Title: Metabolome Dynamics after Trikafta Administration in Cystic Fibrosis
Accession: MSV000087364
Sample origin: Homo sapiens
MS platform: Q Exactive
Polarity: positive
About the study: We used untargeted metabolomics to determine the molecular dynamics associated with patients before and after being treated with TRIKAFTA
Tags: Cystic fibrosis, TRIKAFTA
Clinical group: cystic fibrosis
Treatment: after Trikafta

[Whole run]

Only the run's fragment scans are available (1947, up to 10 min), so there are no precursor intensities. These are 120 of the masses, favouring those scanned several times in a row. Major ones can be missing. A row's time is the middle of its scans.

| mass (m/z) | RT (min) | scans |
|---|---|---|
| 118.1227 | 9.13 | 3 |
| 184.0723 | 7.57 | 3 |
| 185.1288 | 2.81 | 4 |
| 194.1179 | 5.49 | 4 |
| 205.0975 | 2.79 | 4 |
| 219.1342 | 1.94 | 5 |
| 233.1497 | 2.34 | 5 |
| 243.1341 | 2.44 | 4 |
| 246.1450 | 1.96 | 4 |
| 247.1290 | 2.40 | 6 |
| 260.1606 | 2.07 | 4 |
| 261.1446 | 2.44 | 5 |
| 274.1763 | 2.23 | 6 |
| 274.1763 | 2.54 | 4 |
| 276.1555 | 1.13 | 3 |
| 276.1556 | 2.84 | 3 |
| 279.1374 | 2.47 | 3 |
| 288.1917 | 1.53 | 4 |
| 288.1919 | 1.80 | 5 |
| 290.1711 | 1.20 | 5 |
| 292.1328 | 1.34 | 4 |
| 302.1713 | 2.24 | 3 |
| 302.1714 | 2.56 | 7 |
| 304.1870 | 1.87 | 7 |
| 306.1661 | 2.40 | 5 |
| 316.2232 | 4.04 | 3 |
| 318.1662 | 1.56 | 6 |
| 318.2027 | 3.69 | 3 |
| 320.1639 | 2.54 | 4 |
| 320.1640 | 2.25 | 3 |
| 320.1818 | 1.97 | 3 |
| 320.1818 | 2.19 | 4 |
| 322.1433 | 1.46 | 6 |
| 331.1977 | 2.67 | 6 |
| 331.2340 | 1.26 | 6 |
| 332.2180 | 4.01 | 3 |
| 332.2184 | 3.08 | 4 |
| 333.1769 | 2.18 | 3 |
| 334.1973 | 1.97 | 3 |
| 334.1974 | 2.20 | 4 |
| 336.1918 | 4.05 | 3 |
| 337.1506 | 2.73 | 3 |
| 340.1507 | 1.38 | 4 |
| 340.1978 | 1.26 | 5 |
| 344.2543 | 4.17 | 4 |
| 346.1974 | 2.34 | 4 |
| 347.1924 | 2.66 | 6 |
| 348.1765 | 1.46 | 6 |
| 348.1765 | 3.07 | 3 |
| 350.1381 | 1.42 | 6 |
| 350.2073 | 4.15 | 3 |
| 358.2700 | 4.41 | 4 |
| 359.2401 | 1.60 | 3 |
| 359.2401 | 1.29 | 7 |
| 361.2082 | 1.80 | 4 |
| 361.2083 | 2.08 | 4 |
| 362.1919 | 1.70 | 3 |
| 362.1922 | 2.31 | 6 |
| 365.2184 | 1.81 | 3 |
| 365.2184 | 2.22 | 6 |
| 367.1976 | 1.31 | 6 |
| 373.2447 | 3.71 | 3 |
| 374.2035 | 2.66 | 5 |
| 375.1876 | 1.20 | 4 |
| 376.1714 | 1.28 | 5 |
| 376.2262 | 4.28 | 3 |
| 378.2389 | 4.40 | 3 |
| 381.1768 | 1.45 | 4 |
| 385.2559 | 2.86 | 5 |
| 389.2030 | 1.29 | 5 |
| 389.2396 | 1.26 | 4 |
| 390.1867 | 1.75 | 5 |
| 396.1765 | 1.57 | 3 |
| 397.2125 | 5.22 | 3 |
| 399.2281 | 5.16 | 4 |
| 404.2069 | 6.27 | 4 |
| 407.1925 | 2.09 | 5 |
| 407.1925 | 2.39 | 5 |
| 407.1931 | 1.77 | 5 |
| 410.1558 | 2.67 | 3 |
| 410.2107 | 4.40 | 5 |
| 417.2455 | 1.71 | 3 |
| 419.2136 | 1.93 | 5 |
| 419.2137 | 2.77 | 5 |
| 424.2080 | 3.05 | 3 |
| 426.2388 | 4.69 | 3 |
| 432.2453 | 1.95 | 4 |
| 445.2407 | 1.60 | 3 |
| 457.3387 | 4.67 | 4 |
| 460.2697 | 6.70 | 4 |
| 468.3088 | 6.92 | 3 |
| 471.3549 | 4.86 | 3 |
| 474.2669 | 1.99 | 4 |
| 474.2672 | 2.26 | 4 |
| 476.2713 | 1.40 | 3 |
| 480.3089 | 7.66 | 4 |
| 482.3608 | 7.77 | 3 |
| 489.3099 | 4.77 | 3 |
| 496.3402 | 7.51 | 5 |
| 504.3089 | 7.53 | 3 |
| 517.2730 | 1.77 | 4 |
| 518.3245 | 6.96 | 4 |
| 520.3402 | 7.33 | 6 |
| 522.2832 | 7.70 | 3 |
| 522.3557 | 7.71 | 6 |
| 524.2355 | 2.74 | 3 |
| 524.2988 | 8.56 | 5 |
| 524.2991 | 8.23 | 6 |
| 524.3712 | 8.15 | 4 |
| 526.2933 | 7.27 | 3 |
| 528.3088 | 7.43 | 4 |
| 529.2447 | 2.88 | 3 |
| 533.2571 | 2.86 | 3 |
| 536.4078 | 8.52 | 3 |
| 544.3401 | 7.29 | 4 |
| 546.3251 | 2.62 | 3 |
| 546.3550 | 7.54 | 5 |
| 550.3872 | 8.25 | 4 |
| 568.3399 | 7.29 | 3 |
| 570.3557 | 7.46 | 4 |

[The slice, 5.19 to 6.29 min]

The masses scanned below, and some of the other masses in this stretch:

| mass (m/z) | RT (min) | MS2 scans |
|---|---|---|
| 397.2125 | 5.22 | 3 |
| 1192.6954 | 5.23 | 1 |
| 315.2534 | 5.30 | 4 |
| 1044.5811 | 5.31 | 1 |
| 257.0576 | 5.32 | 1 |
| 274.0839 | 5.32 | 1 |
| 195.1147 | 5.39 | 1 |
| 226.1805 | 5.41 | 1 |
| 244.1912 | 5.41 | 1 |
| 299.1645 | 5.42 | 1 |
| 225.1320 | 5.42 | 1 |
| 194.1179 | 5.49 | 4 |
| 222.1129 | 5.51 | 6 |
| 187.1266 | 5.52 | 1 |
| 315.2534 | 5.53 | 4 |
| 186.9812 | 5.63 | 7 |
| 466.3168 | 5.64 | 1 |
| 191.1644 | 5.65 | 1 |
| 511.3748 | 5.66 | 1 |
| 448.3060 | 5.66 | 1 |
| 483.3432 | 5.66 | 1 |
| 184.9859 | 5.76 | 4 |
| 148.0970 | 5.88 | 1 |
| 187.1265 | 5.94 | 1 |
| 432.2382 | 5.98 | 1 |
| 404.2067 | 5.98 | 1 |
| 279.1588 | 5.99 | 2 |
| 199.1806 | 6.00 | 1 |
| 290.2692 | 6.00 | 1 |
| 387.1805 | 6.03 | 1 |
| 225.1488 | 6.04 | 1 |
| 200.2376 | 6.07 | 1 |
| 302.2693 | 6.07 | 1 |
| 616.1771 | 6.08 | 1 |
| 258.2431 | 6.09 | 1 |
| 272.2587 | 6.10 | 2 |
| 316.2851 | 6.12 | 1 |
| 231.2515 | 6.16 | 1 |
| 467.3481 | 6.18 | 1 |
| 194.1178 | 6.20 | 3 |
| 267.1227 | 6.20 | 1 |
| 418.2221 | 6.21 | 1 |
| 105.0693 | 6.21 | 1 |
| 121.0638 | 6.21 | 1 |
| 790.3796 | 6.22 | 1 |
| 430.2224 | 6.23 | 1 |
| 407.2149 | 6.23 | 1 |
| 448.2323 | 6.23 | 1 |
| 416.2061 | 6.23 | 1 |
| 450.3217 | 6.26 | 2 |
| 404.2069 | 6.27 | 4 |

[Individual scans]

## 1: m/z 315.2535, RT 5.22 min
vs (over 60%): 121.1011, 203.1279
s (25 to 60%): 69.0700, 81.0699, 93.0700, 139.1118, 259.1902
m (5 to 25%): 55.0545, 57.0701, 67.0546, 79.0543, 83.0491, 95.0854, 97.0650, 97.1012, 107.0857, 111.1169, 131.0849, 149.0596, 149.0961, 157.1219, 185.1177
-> C18H34O4, seen as [M+H]+. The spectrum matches Dibutyl sebacate, CCCCOC(=O)CCCCCCCCC(=O)OCCCC (MSI level 2).
Fragment ions: 55.0545: C4H7+; 57.0701: C4H9+ from *CCCC; 67.0546: C5H7+; 69.0700: C5H9+; 79.0543: C6H7+; 81.0699: C6H9+; 83.0491: C5H7O+; 93.0700: C7H9+; 95.0854: C7H11+; 97.0650: C6H9O+; 97.1012: C7H13+; 107.0857: C8H11+; 111.1169: C8H15+; 121.1011: C9H13+; 131.0849: C10H11+; 139.1118: C9H15O+; 149.0961: C10H13O+; 157.1219: C9H17O2+ from *CCCCC(=O)OCCCC; 185.1177: C10H17O3+; 203.1279: C10H19O4+; 259.1902: C14H27O4+ from *OC(=O)CCCCCCCCC(=O)OCCCC

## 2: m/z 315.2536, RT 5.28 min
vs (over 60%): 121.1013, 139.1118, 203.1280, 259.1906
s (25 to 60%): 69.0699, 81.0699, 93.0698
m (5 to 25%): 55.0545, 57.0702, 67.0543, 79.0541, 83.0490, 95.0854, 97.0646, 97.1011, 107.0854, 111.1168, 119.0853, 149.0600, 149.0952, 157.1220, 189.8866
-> [M+H]+ of Dibutyl sebacate (C18H34O4); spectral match. CCCCOC(=O)CCCCCCCCC(=O)OCCCC Stereochemistry is not determined.
Fragment ions: 55.0545: C4H7+; 57.0702: C4H9+ from *CCCC; 67.0543: C5H7+; 69.0699: C5H9+; 79.0541: C6H7+; 81.0699: C6H9+; 83.0490: C5H7O+; 93.0698: C7H9+; 95.0854: C7H11+; 97.0646: C6H9O+; 97.1011: C7H13+; 107.0854: C8H11+; 111.1168: C8H15+; 119.0853: C9H11+; 121.1013: C9H13+; 139.1118: C9H15O+; 149.0952: C10H13O+; 157.1220: C9H17O2+ from *CCCCC(=O)OCCCC; 203.1280: C10H19O4+; 259.1906: C14H27O4+ from *OC(=O)CCCCCCCCC(=O)OCCCC

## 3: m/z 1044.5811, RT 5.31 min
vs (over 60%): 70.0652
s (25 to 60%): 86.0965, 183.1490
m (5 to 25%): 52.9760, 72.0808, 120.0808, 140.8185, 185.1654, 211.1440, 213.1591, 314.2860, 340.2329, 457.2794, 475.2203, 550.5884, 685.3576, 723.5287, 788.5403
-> Low-mass fragments fit 120.0808 C8H10N+, 86.0965 C5H12N+, 72.0808 C4H10N+, 70.0652 C4H8N+. Commonly read as 120.0808 (phenylalanine immonium), 86.0965 (leucine or isoleucine immonium), 70.0652 (proline immonium), though other structures fit.

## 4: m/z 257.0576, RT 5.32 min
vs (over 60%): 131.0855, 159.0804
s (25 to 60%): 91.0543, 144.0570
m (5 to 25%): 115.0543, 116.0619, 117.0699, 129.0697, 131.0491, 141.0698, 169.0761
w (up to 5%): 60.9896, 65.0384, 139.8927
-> Best ion formula, uncertain: C11H14O5P+.
Fragment ions: 91.0543: C7H7+; 115.0543: C9H7+; 116.0619: C9H8+•; 117.0699: C9H9+; 129.0697: C10H9+; 131.0491: C9H7O+; 131.0855: C10H11+; 141.0698: C11H9+; 144.0570: C10H8O+•; 159.0804: C11H11O+

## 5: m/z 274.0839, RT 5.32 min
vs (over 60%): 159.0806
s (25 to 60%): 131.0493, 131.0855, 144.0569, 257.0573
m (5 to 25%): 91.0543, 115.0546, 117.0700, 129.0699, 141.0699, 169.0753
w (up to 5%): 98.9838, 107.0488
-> Best ion formula, uncertain: C11H17NO5P+.
Fragment ions: 91.0543: C7H7+; 107.0488: C7H7O+; 115.0546: C9H7+; 117.0700: C9H9+; 129.0699: C10H9+; 131.0493: C9H7O+; 131.0855: C10H11+; 141.0699: C11H9+; 257.0573: C11H14O5P+

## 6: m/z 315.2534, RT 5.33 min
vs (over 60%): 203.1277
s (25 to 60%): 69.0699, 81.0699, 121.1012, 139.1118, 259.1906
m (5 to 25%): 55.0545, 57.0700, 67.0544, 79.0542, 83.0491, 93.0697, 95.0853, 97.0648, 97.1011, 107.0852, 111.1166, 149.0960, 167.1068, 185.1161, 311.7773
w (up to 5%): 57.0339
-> [M+H]+ of Dibutyl sebacate (C18H34O4); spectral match. CCCCOC(=O)CCCCCCCCC(=O)OCCCC.
Fragment ions: 55.0545: C4H7+; 57.0339: C3H5O+; 57.0700: C4H9+ from *CCCC; 67.0544: C5H7+; 69.0699: C5H9+; 79.0542: C6H7+; 81.0699: C6H9+; 83.0491: C5H7O+; 93.0697: C7H9+; 95.0853: C7H11+; 97.0648: C6H9O+; 97.1011: C7H13+; 107.0852: C8H11+; 111.1166: C8H15+; 121.1012: C9H13+; 139.1118: C9H15O+; 149.0960: C10H13O+; 167.1068: C10H15O2+; 203.1277: C10H19O4+; 259.1906: C14H27O4+ from *OC(=O)CCCCCCCCC(=O)OCCCC

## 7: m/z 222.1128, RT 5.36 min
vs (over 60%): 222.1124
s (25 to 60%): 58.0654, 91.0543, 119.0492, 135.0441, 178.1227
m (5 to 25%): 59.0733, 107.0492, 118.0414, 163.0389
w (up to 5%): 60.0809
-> Ion formula C12H16NO3+; adduct and structure open.
Fragment ions: 58.0654: C3H8N+; 60.0809: C3H10N+; 91.0543: C7H7+; 107.0492: C7H7O+; 118.0414: C8H6O+•; 119.0492: C8H7O+; 135.0441: C8H7O2+; 163.0389: C9H7O3+; 178.1227: C11H16NO+; 222.1124: C12H16NO3+ (precursor)

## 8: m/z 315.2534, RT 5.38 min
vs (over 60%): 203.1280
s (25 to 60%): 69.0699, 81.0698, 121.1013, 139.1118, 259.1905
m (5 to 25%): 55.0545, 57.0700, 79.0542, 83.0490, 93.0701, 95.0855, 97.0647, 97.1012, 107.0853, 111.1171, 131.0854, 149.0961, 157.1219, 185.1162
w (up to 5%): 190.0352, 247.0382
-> C18H34O4, seen as [M+H]+. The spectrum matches Dibutyl sebacate, O=C(CCCCCCCCC(=O)OCCCC)OCCCC (MSI level 2).
Fragment ions: 55.0545: C4H7+; 57.0700: C4H9+ from *CCCC; 69.0699: C5H9+; 79.0542: C6H7+; 81.0698: C6H9+; 83.0490: C5H7O+; 93.0701: C7H9+; 95.0855: C7H11+; 97.0647: C6H9O+; 97.1012: C7H13+; 107.0853: C8H11+; 111.1171: C8H15+; 121.1013: C9H13+; 131.0854: C10H11+; 139.1118: C9H15O+; 149.0961: C10H13O+; 157.1219: C9H17O2+ from *CCCCC(=O)OCCCC; 203.1280: C10H19O4+; 259.1905: C14H27O4+ from *OC(=O)CCCCCCCCC(=O)OCCCC

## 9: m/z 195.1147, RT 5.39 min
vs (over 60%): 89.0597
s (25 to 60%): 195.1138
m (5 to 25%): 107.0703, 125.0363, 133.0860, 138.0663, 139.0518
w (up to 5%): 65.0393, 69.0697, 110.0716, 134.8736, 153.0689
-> Best ion formula, uncertain: C8H20O3P+. This scan alone may not settle the call.

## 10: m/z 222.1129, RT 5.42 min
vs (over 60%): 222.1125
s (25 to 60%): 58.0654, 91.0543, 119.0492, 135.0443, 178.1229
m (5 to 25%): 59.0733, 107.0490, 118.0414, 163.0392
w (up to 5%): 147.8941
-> Ion formula C12H16NO3+; adduct and structure open.
Fragment ions: 58.0654: C3H8N+; 91.0543: C7H7+; 107.0490: C7H7O+; 118.0414: C8H6O+•; 119.0492: C8H7O+; 135.0443: C8H7O2+; 163.0392: C9H7O3+; 178.1229: C11H16NO+; 222.1125: C12H16NO3+ (precursor)

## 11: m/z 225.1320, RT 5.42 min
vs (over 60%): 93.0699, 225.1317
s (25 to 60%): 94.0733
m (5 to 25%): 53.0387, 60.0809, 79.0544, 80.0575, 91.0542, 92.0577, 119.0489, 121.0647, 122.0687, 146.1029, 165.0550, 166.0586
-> Neutral losses: C3H9N to 166.0586. Low-mass fragments fit 121.0647 C8H9O+, 93.0699 C7H9+, 91.0542 C7H7+, 79.0544 C6H7+, 60.0809 C3H10N+, 53.0387 C4H5+. Commonly read as 91.0542 (benzyl or tropylium), though other structures fit.

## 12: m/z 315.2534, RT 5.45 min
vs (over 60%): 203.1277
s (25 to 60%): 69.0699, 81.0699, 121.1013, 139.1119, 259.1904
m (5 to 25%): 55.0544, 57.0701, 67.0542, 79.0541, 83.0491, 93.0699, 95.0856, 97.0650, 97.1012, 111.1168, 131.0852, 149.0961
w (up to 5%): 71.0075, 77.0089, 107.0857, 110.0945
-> [M+H]+, C18H34O4, CCCCOC(=O)CCCCCCCCC(=O)OCCCC, Dibutyl sebacate [level 2].
Fragment ions: 55.0544: C4H7+; 57.0701: C4H9+ from *CCCC; 67.0542: C5H7+; 69.0699: C5H9+; 79.0541: C6H7+; 81.0699: C6H9+; 83.0491: C5H7O+; 93.0699: C7H9+; 95.0856: C7H11+; 97.0650: C6H9O+; 97.1012: C7H13+; 107.0857: C8H11+; 111.1168: C8H15+; 121.1013: C9H13+; 131.0852: C10H11+; 139.1119: C9H15O+; 149.0961: C10H13O+; 203.1277: C10H19O4+; 259.1904: C14H27O4+ from *OC(=O)CCCCCCCCC(=O)OCCCC

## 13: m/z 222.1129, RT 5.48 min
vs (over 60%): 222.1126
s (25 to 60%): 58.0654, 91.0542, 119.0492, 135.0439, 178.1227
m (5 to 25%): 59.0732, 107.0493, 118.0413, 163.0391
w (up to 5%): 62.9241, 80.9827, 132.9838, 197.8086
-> Ion formula C12H16NO3+; adduct and structure open.
Fragment ions: 58.0654: C3H8N+; 91.0542: C7H7+; 107.0493: C7H7O+; 118.0413: C8H6O+•; 119.0492: C8H7O+; 135.0439: C8H7O2+; 163.0391: C9H7O3+; 178.1227: C11H16NO+; 222.1126: C12H16NO3+ (precursor)

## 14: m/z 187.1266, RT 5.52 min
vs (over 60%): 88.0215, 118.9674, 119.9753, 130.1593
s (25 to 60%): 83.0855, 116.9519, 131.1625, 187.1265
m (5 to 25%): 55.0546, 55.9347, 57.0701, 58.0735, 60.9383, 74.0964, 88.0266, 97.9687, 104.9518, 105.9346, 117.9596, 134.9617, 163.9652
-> Ion formula C9H19N2S+; adduct and structure open. This scan alone may not settle the call.

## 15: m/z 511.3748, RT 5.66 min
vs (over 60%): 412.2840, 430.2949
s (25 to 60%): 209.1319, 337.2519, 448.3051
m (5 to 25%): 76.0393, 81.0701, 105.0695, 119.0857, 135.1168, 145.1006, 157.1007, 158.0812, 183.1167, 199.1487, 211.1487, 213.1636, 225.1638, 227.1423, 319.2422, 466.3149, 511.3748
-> Ion C28H51N2O6+, likely [M+NH4]+ of C28H47NO6; structure open.
Fragment ions: 76.0393: C2H6NO2+; 81.0701: C6H9+; 105.0695: C8H9+; 119.0857: C9H11+; 135.1168: C10H15+; 145.1006: C11H13+; 157.1007: C12H13+; 158.0812: C7H12NO3+; 183.1167: C14H15+; 199.1487: C15H19+; 209.1319: C16H17+; 211.1487: C16H19+; 213.1636: C16H21+; 225.1638: C17H21+; 227.1423: C16H19O+; 412.2840: C26H38NO3+; 430.2949: C26H40NO4+; 448.3051: C26H42NO5+; 466.3149: C26H44NO6+; 511.3748: C28H51N2O6+ (precursor)

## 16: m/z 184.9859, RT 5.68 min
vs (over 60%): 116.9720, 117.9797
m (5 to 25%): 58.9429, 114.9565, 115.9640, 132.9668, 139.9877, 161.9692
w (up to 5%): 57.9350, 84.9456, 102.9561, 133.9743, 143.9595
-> Likely inorganic or metal-containing ion.

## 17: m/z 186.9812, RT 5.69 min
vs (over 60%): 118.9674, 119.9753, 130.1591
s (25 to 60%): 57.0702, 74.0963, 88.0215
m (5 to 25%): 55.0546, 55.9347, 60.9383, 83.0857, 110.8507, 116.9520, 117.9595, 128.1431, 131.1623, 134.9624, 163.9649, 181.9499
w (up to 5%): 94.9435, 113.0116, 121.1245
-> Likely inorganic or metal-containing ion. This scan alone may not settle the call.

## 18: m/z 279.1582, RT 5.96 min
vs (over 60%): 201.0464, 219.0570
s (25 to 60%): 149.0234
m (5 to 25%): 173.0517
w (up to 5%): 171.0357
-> Ion formula C16H23O4+; adduct and structure open.

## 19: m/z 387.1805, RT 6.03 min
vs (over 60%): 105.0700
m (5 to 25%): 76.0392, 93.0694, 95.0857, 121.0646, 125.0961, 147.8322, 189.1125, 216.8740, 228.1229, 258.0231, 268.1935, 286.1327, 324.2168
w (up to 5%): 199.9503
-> Tentatively Cc1ccc(C2OC3COC(c4ccc(C)cc4)OC3C(C(O)CO)O2)cc1 (C22H26O6, [M+H]+). This scan alone may not settle the call.
Ranked candidates for C22H26O6 [M+H]+: 53% Cc1ccc(C2OC3COC(c4ccc(C)cc4)OC3C(C(O)CO)O2)cc1; 47% something else
Fragment ions: 93.0694: C7H9+; 95.0857: C7H11+; 105.0700: C8H9+; 121.0646: C8H9O+; 125.0961: C8H13O+; 189.1125: C9H17O4+

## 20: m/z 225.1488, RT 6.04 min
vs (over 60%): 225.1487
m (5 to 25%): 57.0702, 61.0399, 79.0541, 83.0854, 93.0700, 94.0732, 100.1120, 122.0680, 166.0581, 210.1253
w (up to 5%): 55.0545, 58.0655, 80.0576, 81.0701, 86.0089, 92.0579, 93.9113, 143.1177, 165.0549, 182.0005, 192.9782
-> Ion C13H21O3+, likely [M+H]+ of C13H20O3; structure open.

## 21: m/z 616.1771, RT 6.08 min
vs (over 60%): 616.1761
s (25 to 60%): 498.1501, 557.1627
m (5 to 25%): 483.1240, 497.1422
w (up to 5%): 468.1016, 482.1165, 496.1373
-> Tentative formulas, best first: C24H36NNaO14P+ 0.29.

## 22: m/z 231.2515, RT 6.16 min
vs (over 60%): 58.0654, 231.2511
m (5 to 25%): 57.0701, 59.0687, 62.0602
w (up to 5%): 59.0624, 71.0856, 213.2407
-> Not annotated.

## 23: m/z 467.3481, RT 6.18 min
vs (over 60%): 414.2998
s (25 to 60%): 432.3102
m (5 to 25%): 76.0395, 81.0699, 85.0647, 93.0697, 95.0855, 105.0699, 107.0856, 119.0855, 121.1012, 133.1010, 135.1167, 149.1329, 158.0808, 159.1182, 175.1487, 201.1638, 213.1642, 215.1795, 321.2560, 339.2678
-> Likely Glycoursodeoxycholic acid, CC(CCC(=O)NCC(=O)O)C1CCC2C3C(O)CC4CC(O)CCC4(C)C3CCC12C or a close isomer (C26H43NO5, [M+NH4]+).
Fragment ions: 76.0395: C2H6NO2+; 81.0699: C6H9+; 85.0647: C5H9O+; 93.0697: C7H9+; 95.0855: C7H11+; 105.0699: C8H9+; 107.0856: C8H11+; 119.0855: C9H11+; 121.1012: C9H13+; 133.1010: C10H13+; 135.1167: C10H15+; 149.1329: C11H17+; 158.0808: C7H12NO3+; 175.1487: C13H19+; 201.1638: C15H21+; 213.1642: C16H21+; 215.1795: C16H23+; 339.2678: C24H35O+; 414.2998: C26H40NO3+; 432.3102: C26H42NO4+

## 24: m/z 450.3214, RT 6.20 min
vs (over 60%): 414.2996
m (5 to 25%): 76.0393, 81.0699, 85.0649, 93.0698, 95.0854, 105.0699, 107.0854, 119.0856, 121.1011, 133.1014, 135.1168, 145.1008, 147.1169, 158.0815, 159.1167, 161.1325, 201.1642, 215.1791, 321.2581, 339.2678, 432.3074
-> Elutes with scan 23, and the two masses fit one molecule, C26H43NO5, as [M+NH4]+ there and [M+H]+ here. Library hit: Glycoursodeoxycholic acid; C26H43NO5; [M+H]+; CC(CCC(=O)NCC(=O)O)C1CCC2C3C(O)CC4CC(O)CCC4(C)C3CCC12C. The spectrum does not separate it from glycodeoxycholic acid (CC(CCC(=O)NCC(=O)O)C1CCC2C3CCC4CC(O)CCC4(C)C3CC(O)C12C).
Fragment ions: 76.0393: C2H6NO2+; 81.0699: C6H9+; 85.0649: C5H9O+; 93.0698: C7H9+; 95.0854: C7H11+; 105.0699: C8H9+; 107.0854: C8H11+; 119.0856: C9H11+; 121.1011: C9H13+; 133.1014: C10H13+; 135.1168: C10H15+; 145.1008: C11H13+; 147.1169: C11H15+; 158.0815: C7H12NO3+; 159.1167: C12H15+; 161.1325: C12H17+; 201.1642: C15H21+; 215.1791: C16H23+; 321.2581: C24H33+; 339.2678: C24H35O+; 414.2996: C26H40NO3+

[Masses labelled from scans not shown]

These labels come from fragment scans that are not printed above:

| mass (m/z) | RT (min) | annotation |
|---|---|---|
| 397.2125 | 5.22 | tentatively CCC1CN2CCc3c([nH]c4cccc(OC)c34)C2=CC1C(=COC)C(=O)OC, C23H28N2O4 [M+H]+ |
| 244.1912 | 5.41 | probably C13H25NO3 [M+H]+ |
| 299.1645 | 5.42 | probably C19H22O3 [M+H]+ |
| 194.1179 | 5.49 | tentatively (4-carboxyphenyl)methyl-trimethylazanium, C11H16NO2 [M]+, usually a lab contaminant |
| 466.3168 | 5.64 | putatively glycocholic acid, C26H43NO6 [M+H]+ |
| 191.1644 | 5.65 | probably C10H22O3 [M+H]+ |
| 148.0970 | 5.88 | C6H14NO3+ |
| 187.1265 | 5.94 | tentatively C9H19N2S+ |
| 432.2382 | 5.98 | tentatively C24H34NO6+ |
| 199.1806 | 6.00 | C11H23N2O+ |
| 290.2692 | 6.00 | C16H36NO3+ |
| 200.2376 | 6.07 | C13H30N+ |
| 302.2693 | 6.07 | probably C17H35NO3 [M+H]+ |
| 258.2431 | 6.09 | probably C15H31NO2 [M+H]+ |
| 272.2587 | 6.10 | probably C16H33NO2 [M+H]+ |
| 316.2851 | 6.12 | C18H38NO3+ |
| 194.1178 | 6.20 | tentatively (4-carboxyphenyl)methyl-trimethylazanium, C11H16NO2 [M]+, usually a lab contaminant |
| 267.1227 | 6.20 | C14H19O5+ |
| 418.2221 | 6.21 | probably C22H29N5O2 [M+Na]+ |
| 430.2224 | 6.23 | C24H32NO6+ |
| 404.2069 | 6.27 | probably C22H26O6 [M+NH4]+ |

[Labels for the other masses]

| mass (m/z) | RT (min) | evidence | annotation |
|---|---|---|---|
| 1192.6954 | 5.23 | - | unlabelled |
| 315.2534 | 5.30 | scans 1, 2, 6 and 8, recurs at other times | putatively Dibutyl sebacate, C18H34O4 [M+H]+, usually a lab contaminant (perhaps background, or a peak's tail) |
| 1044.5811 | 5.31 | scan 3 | unlabelled |
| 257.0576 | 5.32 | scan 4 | tentatively C11H14O5P+ |
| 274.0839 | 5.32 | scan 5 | tentatively C11H17NO5P+ |
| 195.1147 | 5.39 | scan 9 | tentatively C8H20O3P+ |
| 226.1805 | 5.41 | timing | probably [M+H-H2O]+ of the molecule that gives 244.1912 (C13H25NO3) |
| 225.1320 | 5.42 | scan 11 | unlabelled |
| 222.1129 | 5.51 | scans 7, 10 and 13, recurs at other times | C12H16NO3+ (perhaps background, or a peak's tail) |
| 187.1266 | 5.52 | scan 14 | probably C9H19N2S+ |
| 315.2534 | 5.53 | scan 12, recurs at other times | putatively Dibutyl sebacate, C18H34O4 [M+H]+, usually a lab contaminant (perhaps background, or a peak's tail) |
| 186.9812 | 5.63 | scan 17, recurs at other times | probably an inorganic or metal-containing ion (perhaps background, or a peak's tail) |
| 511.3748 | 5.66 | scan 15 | probably C28H47NO6 [M+NH4]+ |
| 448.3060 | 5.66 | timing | probably [M+H-H2O]+ of the molecule that gives 466.3168 (putatively glycocholic acid) |
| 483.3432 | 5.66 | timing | probably [M+NH4]+ of the molecule that gives 466.3168 (putatively glycocholic acid) |
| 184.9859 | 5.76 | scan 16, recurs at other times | probably an inorganic or metal-containing ion (perhaps background, or a peak's tail) |
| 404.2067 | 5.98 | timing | probably [M+NH4]+ of the molecule that gives 387.1805 (C22H26O6) |
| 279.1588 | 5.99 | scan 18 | probably C16H23O4+ |
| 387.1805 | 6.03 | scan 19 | tentatively Cc1ccc(C2OC3COC(c4ccc(C)cc4)OC3C(C(O)CO)O2)cc1, C22H26O6 [M+H]+ |
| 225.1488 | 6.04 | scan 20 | probably C13H20O3 [M+H]+ |
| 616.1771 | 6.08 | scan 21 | unlabelled |
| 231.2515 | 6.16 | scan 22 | unlabelled |
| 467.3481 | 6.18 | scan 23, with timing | probably [M+NH4]+ of the molecule that gives 450.3217 (putatively Glycoursodeoxycholic acid or an isomer) |
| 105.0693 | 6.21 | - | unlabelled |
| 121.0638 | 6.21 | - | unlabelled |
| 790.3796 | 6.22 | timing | probably [2M+NH4]+ of the molecule that gives 404.2069 (C22H26O6) |
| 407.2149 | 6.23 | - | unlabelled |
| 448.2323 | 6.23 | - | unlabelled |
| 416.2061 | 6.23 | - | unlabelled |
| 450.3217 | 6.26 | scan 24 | putatively Glycoursodeoxycholic acid or an isomer, C26H43NO5 [M+H]+ |

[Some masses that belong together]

- At 5.41 min, 2 masses probably come from one molecule, C13H25NO3: 244.1912 [M+H]+ and 226.1805 [M+H-H2O]+.
- At 5.64 min, 3 masses probably come from one molecule, putatively glycocholic acid (C26H43NO6): 466.3168 [M+H]+, 483.3432 [M+NH4]+ and 448.3060 [M+H-H2O]+.
- At 6.03 min, 2 masses probably come from one molecule, tentatively Cc1ccc(C2OC3COC(c4ccc(C)cc4)OC3C(C(O)CO)O2)cc1 (C22H26O6): 387.1805 [M+H]+ and 404.2067 [M+NH4]+.
- At 6.26 min, 2 masses probably come from one molecule, putatively Glycoursodeoxycholic acid or an isomer (C26H43NO5): 450.3217 [M+H]+ and 467.3481 [M+NH4]+.
- At 6.27 min, 2 masses probably come from one molecule, C22H26O6: 404.2069 [M+NH4]+ and 790.3796 [2M+NH4]+.